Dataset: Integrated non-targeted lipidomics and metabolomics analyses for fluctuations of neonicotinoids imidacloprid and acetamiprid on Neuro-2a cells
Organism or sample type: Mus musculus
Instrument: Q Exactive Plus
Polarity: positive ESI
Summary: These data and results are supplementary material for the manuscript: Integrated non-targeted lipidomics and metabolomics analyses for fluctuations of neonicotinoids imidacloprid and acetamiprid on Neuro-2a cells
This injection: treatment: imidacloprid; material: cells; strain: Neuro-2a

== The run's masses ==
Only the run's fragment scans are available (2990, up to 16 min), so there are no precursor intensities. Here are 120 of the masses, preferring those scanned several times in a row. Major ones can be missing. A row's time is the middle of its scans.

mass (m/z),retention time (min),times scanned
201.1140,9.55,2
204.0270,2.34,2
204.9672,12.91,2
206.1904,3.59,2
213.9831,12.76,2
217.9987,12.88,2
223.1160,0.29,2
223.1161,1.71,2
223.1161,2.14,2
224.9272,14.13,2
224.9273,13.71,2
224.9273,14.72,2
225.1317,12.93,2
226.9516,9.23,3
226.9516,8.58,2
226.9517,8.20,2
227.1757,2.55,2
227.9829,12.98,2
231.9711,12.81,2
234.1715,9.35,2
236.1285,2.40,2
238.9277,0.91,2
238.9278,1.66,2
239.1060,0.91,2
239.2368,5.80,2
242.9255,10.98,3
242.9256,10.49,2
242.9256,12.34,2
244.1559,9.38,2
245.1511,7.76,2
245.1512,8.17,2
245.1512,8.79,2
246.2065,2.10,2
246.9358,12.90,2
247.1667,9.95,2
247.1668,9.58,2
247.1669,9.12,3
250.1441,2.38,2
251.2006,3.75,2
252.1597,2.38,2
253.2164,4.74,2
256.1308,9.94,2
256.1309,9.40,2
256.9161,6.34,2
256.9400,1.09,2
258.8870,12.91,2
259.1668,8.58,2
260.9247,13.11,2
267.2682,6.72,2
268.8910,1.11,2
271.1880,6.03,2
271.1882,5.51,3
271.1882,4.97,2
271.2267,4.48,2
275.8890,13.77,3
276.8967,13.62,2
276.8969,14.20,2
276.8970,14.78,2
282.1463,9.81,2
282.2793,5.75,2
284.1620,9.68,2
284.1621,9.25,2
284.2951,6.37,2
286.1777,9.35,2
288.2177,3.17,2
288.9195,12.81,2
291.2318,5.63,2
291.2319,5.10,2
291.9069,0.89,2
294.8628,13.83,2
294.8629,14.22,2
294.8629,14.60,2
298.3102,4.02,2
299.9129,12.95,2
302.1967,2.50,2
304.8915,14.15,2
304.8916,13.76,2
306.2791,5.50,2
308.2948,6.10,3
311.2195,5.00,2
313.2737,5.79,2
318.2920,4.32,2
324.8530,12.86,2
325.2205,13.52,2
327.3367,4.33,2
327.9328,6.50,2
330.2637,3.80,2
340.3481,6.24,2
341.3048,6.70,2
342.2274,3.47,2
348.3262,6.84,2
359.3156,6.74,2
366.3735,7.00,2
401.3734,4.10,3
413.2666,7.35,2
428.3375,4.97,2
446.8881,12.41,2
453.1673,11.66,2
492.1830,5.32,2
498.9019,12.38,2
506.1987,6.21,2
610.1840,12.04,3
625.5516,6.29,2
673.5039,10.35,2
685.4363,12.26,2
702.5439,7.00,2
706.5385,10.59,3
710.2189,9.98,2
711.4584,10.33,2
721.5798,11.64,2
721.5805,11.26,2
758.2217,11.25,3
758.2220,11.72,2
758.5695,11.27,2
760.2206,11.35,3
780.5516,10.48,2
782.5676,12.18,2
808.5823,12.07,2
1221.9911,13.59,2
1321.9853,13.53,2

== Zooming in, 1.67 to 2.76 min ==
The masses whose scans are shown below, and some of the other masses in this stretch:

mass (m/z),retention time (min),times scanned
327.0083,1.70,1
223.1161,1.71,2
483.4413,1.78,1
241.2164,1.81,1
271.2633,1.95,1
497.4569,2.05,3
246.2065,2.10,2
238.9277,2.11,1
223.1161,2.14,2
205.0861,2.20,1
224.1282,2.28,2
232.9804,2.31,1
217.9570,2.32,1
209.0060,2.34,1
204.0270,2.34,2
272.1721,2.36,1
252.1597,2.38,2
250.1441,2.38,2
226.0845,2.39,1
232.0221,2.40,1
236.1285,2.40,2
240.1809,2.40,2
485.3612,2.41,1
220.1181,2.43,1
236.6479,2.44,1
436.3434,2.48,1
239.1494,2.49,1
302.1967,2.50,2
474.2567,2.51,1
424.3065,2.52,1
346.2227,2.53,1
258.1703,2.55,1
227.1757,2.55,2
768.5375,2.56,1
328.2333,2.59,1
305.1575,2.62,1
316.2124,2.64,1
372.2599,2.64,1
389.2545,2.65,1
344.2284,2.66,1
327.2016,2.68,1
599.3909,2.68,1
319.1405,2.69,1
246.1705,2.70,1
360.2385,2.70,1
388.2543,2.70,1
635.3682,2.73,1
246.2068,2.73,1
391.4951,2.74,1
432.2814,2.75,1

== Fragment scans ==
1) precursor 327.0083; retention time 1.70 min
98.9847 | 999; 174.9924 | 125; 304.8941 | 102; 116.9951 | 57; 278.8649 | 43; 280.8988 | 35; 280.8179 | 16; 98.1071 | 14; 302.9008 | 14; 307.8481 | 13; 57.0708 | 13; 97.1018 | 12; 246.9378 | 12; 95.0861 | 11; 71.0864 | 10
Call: The ion is C9H19Cl3O4P+.

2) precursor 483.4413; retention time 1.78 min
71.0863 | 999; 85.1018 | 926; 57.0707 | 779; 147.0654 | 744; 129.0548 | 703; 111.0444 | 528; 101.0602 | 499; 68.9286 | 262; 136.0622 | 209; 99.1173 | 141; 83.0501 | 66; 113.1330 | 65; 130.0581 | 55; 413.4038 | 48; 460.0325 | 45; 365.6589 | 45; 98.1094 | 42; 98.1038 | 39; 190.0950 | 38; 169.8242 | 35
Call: C30H59O4+; most likely C30H58O4 as [M+H]+. No structure assigned. (p = 0.96).
Chance of each structure for C30H58O4 [M+H]+: 0.24 bis(10-methylundecyl) hexanedioate, CC(C)CCCCCCCCCOC(=O)CCCCC(=O)OCCCCCCCCCC(C)C; 0.09 didodecyl hexanedioate, CCCCCCCCCCCCOC(=O)CCCCC(=O)OCCCCCCCCCCCC; 0.05 bis(2-ethyldecyl) hexanedioate, CCCCCCCCC(CC)COC(=O)CCCCC(=O)OCC(CC)CCCCCCCC; 0.04 bis(2-butyloctyl) hexanedioate, CCCCCCC(CCCC)COC(=O)CCCCC(=O)OCC(CCCC)CCCCCC; 0.58 not listed
Peak assignments: 147.0654 = C6H11O4+; 129.0548 = C6H9O3+; 113.1330 = C8H17+; 111.0444 = C6H7O2+; 101.0602 = C5H9O2+; 99.1173 = C7H15+; 85.1018 = C6H13+; 83.0501 = C5H7O+; 71.0863 = C5H11+; 57.0707 = C4H9+

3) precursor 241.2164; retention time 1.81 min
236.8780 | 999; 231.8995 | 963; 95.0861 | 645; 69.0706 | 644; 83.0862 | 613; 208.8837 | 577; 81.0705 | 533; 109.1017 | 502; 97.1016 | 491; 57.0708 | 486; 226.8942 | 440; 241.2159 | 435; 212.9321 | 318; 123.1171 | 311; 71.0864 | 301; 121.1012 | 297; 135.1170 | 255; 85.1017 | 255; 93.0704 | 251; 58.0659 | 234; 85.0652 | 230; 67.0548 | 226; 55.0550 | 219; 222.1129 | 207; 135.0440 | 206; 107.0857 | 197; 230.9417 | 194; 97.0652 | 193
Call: The ion is C15H29O2+. (p = 0.91).
Peak assignments: 241.2159 = C15H29O2+ precursor; 123.1171 = C9H15+; 121.1012 = C9H13+; 109.1017 = C8H13+; 107.0857 = C8H11+; 97.1016 = C7H13+; 97.0652 = C6H9O+; 95.0861 = C7H11+; 93.0704 = C7H9+; 85.1017 = C6H13+; 85.0652 = C5H9O+; 83.0862 = C6H11+; 81.0705 = C6H9+; 71.0864 = C5H11+; 69.0706 = C5H9+; 67.0548 = C5H7+; 57.0708 = C4H9+; 55.0550 = C4H7+

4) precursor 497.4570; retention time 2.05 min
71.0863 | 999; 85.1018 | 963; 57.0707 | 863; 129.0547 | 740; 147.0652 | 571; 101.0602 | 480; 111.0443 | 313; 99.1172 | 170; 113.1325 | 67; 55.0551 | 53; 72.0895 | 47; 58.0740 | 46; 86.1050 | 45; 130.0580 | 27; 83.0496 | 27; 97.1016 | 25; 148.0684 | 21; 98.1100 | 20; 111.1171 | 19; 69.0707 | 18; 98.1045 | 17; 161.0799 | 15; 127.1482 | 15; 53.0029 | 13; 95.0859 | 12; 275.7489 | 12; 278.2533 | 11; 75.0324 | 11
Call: Formula C31H60O4 ([M+H]+), rings plus double bonds: 2. No structure assigned.
Peak assignments: 147.0652 = C6H11O4+; 129.0547 = C6H9O3+; 113.1325 = C8H17+; 111.0443 = C6H7O2+; 101.0602 = C5H9O2+; 99.1172 = C7H15+; 85.1018 = C6H13+; 71.0863 = C5H11+; 57.0707 = C4H9+; 55.0551 = C4H7+

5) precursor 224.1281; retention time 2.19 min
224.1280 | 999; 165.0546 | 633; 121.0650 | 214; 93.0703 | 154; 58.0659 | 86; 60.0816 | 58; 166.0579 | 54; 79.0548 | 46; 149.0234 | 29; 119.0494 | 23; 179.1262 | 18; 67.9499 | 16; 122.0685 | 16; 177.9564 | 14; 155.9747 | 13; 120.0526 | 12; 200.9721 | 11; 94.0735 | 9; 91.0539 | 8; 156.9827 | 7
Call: The ion is C12H18NO3+. (p = 1.00).
Peak assignments: 224.1280 = C12H18NO3+ precursor; 165.0546 = C9H9O3+ loss of C3H9N; 121.0650 = C8H9O+; 93.0703 = C7H9+; 79.0548 = C6H7+; 60.0816 = C3H10N+; 58.0659 = C3H8N+

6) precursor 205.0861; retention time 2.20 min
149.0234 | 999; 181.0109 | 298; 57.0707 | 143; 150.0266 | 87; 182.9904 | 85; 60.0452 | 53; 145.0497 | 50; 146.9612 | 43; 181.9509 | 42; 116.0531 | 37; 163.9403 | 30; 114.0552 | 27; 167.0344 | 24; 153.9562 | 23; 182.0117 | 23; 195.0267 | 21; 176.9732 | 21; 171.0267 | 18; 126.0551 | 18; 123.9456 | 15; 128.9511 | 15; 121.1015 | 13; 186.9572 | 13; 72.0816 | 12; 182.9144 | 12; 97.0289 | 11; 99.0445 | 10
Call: The ion is C12H13O3+. (p = 0.99).
Chance of each structure for C12H14O4 [M+H-H2O]+: 0.15 Diethyl phthalate, CCOC(=O)c1ccccc1C(=O)OCC; 0.08 Monobutyl phthalate, CCCCOC(=O)c1ccccc1C(=O)O; 0.77 not listed
Peak assignments: 149.0234 = C8H5O3+ loss of C4H8; 57.0707 = C4H9+

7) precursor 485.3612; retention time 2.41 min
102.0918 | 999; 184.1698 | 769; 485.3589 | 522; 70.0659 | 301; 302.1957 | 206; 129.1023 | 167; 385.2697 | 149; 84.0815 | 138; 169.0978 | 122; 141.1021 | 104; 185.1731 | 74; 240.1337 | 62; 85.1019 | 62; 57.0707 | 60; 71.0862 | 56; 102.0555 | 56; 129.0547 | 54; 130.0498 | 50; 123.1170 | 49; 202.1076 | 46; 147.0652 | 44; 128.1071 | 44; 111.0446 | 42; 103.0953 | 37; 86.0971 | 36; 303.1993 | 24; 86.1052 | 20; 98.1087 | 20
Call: C26H49N2O6+; most likely C26H48N2O6 as [M+H]+. No structure assigned. (p = 0.93).
Chance of each structure for C26H48N2O6 [M+H]+: 0.49 CC1(C)CC(OC(=O)CCC(=O)OC2CC(C)(C)N(CCO)C(C)(C)C2)CC(C)(C)N1CCO; 0.05 CCON1C(C)(C)CC(OC(=O)CCC(=O)OC2CC(C)(C)N(OCC)C(C)(C)C2)CC1(C)C; 0.46 not listed
Peak assignments: 485.3589 = C26H49N2O6+ precursor; 385.2697 = C20H37N2O5+; 202.1076 = C9H16NO4+; 184.1698 = C11H22NO+; 169.0978 = C8H13N2O2+; 147.0652 = C6H11O4+; 141.1021 = C7H13N2O+; 130.0498 = C5H8NO3+; 129.1023 = C6H13N2O+; 129.0547 = C6H9O3+; 128.1071 = C7H14NO+; 123.1170 = C9H15+; 111.0446 = C6H7O2+; 102.0918 = C5H12NO+; 102.0555 = C4H8NO2+; 85.1019 = C6H13+; 84.0815 = C5H10N+; 71.0862 = C5H11+; 70.0659 = C4H8N+; 57.0707 = C4H9+

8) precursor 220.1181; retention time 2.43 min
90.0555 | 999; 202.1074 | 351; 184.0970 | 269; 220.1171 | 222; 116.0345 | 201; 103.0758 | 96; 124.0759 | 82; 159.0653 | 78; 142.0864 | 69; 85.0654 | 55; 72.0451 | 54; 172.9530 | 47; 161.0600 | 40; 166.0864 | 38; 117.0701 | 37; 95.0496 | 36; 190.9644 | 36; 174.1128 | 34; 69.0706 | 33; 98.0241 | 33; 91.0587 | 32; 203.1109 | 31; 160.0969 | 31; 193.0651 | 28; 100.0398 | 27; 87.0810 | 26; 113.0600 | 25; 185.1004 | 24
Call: Putatively pantothenic acid (C9H17NO5, [M+H]+): CC(C)(CO)C(O)C(=O)NCCC(=O)O.
Peak assignments: 220.1171 = C9H18NO5+ precursor; 202.1074 = C9H16NO4+ loss of H2O; 184.0970 = C9H14NO3+ loss of 2 H2O; 174.1128 = C8H16NO3+ loss of CH2O2; 166.0864 = C9H12NO2+ loss of 3 H2O; 160.0969 = C7H14NO3+ (piece *CNC(=O)C(O)C(C)(C)CO); 142.0864 = C7H12NO2+ loss of C2H6O3; 124.0759 = C7H10NO+; 116.0345 = C4H6NO3+ (piece *C(=O)NCCC(=O)O); 113.0600 = C6H9O2+; 103.0758 = C5H11O2+ (piece *C(O)C(C)(C)CO); 100.0398 = C4H6NO2+; 98.0241 = C4H4NO2+; 95.0496 = C6H7O+; 90.0555 = C3H8NO2+; 87.0810 = C5H11O+; 85.0654 = C5H9O+; 72.0451 = C3H6NO+; 69.0706 = C5H9+

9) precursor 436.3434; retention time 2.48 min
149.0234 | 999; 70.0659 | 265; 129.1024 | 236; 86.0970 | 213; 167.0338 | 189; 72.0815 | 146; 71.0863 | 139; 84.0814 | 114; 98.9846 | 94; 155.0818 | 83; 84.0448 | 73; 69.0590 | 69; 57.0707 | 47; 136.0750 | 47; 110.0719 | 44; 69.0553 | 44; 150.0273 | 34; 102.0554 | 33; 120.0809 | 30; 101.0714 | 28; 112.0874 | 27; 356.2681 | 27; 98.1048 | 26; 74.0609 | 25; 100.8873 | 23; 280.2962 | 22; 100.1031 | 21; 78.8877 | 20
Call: The ion is C26H46NO4+. (p = 0.99).
Peak assignments: 167.0338 = C8H7O4+; 149.0234 = C8H5O3+; 71.0863 = C5H11+; 57.0707 = C4H9+

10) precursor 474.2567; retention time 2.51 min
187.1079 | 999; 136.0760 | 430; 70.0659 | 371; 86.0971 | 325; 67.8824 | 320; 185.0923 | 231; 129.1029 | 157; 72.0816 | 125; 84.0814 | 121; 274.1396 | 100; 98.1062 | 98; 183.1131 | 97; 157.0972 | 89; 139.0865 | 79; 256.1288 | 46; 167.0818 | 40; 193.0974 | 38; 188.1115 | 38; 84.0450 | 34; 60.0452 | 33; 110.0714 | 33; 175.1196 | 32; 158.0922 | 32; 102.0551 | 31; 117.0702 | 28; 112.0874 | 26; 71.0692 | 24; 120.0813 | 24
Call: C20H36N5O8+; most likely C20H35N5O8 as [M+H]+. No structure assigned. A better scan would help confirm this. (p = 0.89).
Peak assignments: 274.1396 = C11H20N3O5+; 187.1079 = C8H15N2O3+; 185.0923 = C8H13N2O3+; 183.1131 = C9H15N2O2+; 167.0818 = C8H11N2O2+; 157.0972 = C7H13N2O2+; 139.0865 = C7H11N2O+; 136.0760 = C8H10NO+; 129.1029 = C6H13N2O+; 86.0971 = C5H12N+; 84.0814 = C5H10N+; 72.0816 = C4H10N+; 70.0659 = C4H8N+

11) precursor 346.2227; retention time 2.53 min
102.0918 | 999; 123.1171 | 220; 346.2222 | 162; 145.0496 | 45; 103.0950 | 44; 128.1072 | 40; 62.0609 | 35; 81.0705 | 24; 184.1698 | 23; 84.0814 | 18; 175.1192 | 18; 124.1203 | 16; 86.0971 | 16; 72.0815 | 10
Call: C17H32NO6+; most likely C17H31NO6 as [M+H]+. No structure assigned. (p = 0.99).
Chance of each structure for C17H31NO6 [M+H]+: 0.16 CC1(C)CC(OC(=O)CCC(=O)OCCO)CC(C)(C)N1CCO (in silico); 0.05 CC1(C)CC(OCCOC(=O)CCC(=O)O)CC(C)(C)N1CCO (in silico); 0.79 not listed
Peak assignments: 346.2222 = C17H32NO6+ precursor; 145.0496 = C6H9O4+; 123.1171 = C9H15+; 102.0918 = C5H12NO+

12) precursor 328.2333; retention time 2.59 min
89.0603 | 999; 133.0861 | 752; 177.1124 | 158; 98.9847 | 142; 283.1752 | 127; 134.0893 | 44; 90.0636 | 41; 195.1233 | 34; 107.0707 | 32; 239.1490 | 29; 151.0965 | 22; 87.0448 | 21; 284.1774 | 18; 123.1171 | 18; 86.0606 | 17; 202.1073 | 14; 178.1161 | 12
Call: C14H34NO7+; most likely C14H30O7 as [M+NH4]+. No structure assigned. (p = 0.95). Likely class: Organooxygen compounds.
Chance of each structure for C14H30O7 [M+NH4]+: 0.48 CCOCCOCCOCCOCCOCCOCCO; 0.03 CCC(O)COCCOCCOCCOCCOCCO; 0.49 not listed
Peak assignments: 283.1752 = C12H27O7+ loss of C2H7N; 177.1124 = C8H17O4+; 133.0861 = C6H13O3+; 89.0603 = C4H9O2+

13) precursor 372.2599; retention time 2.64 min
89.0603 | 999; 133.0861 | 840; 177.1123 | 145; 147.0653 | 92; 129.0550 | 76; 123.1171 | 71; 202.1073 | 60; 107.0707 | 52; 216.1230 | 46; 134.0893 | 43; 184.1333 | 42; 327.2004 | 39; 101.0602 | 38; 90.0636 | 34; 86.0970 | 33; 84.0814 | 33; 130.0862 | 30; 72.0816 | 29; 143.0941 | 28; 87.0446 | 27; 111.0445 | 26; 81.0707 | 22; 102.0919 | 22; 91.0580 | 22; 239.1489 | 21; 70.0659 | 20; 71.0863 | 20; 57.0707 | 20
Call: C16H38NO8+; most likely C16H34O8 as [M+NH4]+. No structure assigned. (p = 0.96).
Peak assignments: 202.1073 = C9H16NO4+; 184.1333 = C10H18NO2+; 177.1123 = C8H17O4+; 147.0653 = C6H11O4+; 133.0861 = C6H13O3+; 129.0550 = C6H9O3+; 123.1171 = C9H15+; 107.0707 = C4H11O3+; 89.0603 = C4H9O2+

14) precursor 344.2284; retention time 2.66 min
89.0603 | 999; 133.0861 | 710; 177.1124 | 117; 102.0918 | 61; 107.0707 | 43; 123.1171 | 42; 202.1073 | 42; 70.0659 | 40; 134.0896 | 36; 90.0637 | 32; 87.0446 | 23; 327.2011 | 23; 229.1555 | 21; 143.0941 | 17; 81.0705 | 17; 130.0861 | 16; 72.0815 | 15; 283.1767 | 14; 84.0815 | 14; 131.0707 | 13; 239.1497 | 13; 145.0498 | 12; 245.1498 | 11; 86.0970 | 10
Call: Best structure, with high confidence: heptaethylene glycol, OCCOCCOCCOCCOCCOCCOCCO (C14H30O8, [M+NH4]+). (p = 0.94).
Chance of each structure for C14H30O8 [M+NH4]+: 0.94 heptaethylene glycol, OCCOCCOCCOCCOCCOCCOCCO; 0.06 not listed
Peak assignments: 177.1124 = C8H17O4+ (piece *CCOCCOCCOCCO); 133.0861 = C6H13O3+ (piece *CCOCCOCCO); 123.1171 = C9H15+; 107.0707 = C4H11O3+ (piece *OCCOCCO); 89.0603 = C4H9O2+ (piece *CCOCCO)

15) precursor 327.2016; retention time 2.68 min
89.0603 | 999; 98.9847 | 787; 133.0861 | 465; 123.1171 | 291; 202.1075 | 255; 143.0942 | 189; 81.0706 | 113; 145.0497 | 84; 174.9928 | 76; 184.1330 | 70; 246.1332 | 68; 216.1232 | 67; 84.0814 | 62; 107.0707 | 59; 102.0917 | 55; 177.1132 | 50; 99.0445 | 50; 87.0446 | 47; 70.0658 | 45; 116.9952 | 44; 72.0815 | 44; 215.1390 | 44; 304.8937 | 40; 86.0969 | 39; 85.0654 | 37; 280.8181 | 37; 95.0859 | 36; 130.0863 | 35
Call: Appears at about the same time as scan 14, and together they fit one molecule, C14H30O8, as [M+NH4]+ there and [M+H]+ here. [M+H]+ of C14H30O8, probably heptaethylene glycol, OCCOCCOCCOCCOCCOCCOCCO. (p = 0.76).
Chance of each structure for C14H30O8 [M+H]+: 0.76 heptaethylene glycol, OCCOCCOCCOCCOCCOCCOCCO; 0.24 not listed
Peak assignments: 177.1132 = C8H17O4+ (piece *CCOCCOCCOCCO); 145.0497 = C6H9O4+; 133.0861 = C6H13O3+ (piece *CCOCCOCCO); 123.1171 = C9H15+; 107.0707 = C4H11O3+ (piece *OCCOCCO); 99.0445 = C5H7O2+; 89.0603 = C4H9O2+ (piece *CCOCCO); 87.0446 = C4H7O2+; 81.0706 = C6H9+

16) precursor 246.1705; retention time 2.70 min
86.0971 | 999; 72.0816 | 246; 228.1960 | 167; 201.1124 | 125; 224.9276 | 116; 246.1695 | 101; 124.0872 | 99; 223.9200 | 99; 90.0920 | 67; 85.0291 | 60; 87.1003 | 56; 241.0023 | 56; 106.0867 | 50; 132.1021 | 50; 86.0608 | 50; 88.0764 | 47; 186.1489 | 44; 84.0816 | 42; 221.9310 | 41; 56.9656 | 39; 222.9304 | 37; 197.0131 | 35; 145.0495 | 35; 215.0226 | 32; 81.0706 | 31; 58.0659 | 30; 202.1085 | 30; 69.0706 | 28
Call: The ion is C12H24NO4+. (p = 0.94).
Peak assignments: 246.1695 = C12H24NO4+ precursor; 201.1124 = C10H17O4+ loss of C2H7N; 186.1489 = C10H20NO2+ loss of C2H4O2; 132.1021 = C6H14NO2+; 106.0867 = C4H12NO2+; 90.0920 = C4H12NO+; 88.0764 = C4H10NO+; 86.0971 = C5H12N+; 86.0608 = C4H8NO+; 85.0291 = C4H5O2+; 84.0816 = C5H10N+; 72.0816 = C4H10N+

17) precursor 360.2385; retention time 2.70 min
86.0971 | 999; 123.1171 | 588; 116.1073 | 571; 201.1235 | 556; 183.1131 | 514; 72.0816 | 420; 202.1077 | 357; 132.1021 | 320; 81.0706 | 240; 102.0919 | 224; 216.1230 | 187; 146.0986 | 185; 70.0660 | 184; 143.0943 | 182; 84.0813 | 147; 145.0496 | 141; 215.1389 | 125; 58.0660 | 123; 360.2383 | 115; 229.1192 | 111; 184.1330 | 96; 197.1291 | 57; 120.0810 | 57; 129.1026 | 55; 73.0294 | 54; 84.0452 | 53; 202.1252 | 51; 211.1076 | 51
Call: C18H34NO6+; most likely C18H33NO6 as [M+H]+. No structure assigned. A better scan would help confirm this. (p = 0.83).
Peak assignments: 360.2383 = C18H34NO6+ precursor; 216.1230 = C10H18NO4+; 202.1077 = C9H16NO4+; 184.1330 = C10H18NO2+; 145.0496 = C6H9O4+; 132.1021 = C6H14NO2+; 123.1171 = C9H15+; 120.0810 = C8H10N+; 116.1073 = C6H14NO+; 102.0919 = C5H12NO+; 86.0971 = C5H12N+; 84.0813 = C5H10N+; 84.0452 = C4H6NO+; 81.0706 = C6H9+; 73.0294 = C3H5O2+; 72.0816 = C4H10N+; 70.0660 = C4H8N+; 58.0660 = C3H8N+

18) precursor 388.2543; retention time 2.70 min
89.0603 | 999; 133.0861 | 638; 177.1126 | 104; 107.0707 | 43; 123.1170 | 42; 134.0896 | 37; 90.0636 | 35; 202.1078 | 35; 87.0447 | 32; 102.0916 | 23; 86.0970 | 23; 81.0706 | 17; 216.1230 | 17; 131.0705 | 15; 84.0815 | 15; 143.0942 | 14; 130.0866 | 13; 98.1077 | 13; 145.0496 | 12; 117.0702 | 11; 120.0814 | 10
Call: Best structure, with high confidence: Octaethylene glycol, OCCOCCOCCOCCOCCOCCOCCOCCO (C16H34O9, [M+NH4]+). (p = 0.90).
Chance of each structure for C16H34O9 [M+NH4]+: 0.90 Octaethylene glycol, OCCOCCOCCOCCOCCOCCOCCOCCO; 0.10 not listed
Peak assignments: 177.1126 = C8H17O4+ (piece *CCOCCOCCOCCO); 133.0861 = C6H13O3+ (piece *CCOCCOCCO); 123.1170 = C9H15+; 107.0707 = C4H11O3+ (piece *OCCOCCO); 89.0603 = C4H9O2+ (piece *CCOCCO)

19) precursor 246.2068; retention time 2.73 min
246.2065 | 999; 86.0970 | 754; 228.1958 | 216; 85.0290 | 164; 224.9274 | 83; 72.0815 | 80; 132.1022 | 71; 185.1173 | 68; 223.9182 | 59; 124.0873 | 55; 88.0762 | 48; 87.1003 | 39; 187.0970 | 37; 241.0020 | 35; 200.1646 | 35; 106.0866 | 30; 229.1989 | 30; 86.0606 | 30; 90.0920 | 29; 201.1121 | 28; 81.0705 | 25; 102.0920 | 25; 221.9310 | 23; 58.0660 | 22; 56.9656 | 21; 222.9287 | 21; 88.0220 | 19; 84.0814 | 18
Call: Tentative composition C13H28NO3+. (p = 0.68).
Peak assignments: 246.2065 = C13H28NO3+ precursor; 228.1958 = C13H26NO2+ loss of H2O; 200.1646 = C11H22NO2+ loss of C2H6O; 132.1022 = C6H14NO2+; 106.0866 = C4H12NO2+; 88.0762 = C4H10NO+; 86.0970 = C5H12N+; 85.0290 = C4H5O2+; 72.0815 = C4H10N+

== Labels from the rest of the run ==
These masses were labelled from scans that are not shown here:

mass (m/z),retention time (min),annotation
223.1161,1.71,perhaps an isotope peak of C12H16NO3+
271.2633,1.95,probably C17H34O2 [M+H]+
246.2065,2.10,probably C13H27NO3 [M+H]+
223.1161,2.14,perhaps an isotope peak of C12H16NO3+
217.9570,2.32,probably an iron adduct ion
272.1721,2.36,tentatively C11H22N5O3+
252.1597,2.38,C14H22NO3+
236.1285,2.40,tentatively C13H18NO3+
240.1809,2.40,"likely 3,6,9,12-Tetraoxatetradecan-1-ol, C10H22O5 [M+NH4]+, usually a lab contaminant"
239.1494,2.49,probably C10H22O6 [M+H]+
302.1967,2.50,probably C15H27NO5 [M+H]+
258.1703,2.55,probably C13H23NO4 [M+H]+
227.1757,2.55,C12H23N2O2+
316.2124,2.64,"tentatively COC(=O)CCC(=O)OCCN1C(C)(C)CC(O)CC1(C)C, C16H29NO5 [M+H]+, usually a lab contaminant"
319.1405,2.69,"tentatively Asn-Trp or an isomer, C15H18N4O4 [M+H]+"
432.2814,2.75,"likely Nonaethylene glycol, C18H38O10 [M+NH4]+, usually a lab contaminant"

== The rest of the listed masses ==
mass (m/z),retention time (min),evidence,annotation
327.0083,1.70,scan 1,probably C9H19Cl3O4P+
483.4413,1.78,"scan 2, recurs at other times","probably C30H58O4 [M+H]+ (perhaps background, or a peak's tail)"
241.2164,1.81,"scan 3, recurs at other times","C15H29O2+ (perhaps background, or a peak's tail)"
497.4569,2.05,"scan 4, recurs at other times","probably C31H60O4 [M+H]+ (perhaps background, or a peak's tail)"
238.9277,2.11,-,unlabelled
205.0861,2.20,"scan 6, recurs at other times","C12H13O3+ (perhaps background, or a peak's tail)"
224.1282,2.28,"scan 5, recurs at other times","C12H18NO3+ (perhaps background, or a peak's tail)"
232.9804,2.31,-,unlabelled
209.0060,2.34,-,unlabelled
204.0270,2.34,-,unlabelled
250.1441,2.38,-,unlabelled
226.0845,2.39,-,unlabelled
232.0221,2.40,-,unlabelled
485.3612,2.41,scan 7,probably C26H48N2O6 [M+H]+
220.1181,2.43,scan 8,"putatively pantothenic acid, C9H17NO5 [M+H]+"
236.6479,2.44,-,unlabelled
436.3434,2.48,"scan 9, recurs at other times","C26H46NO4+ (perhaps background, or a peak's tail)"
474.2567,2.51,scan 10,probably C20H35N5O8 [M+H]+
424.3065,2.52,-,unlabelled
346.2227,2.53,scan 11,probably C17H31NO6 [M+H]+
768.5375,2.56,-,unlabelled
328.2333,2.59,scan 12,"probably C14H30O7 [M+NH4]+, in a PEG-type series, so probably a contaminant"
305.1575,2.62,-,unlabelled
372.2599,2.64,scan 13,"probably C16H34O8 [M+NH4]+, in a PEG-type series, so probably a contaminant"
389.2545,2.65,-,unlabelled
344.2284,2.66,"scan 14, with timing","probably [M+NH4]+ of the molecule that gives 327.2016 (likely heptaethylene glycol), usually a lab contaminant"
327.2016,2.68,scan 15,"likely heptaethylene glycol, C14H30O8 [M+H]+, usually a lab contaminant"
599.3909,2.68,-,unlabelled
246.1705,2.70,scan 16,C12H24NO4+
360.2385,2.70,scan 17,probably C18H33NO6 [M+H]+
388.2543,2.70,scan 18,"Octaethylene glycol, C16H34O9 [M+NH4]+, usually a lab contaminant"
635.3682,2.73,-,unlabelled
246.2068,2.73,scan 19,tentatively C13H28NO3+
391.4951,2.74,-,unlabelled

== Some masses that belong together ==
- At 2.68 min, 2 masses probably come from one molecule, likely heptaethylene glycol (C14H30O8), usually a lab contaminant: 327.2016 [M+H]+ and 344.2284 [M+NH4]+.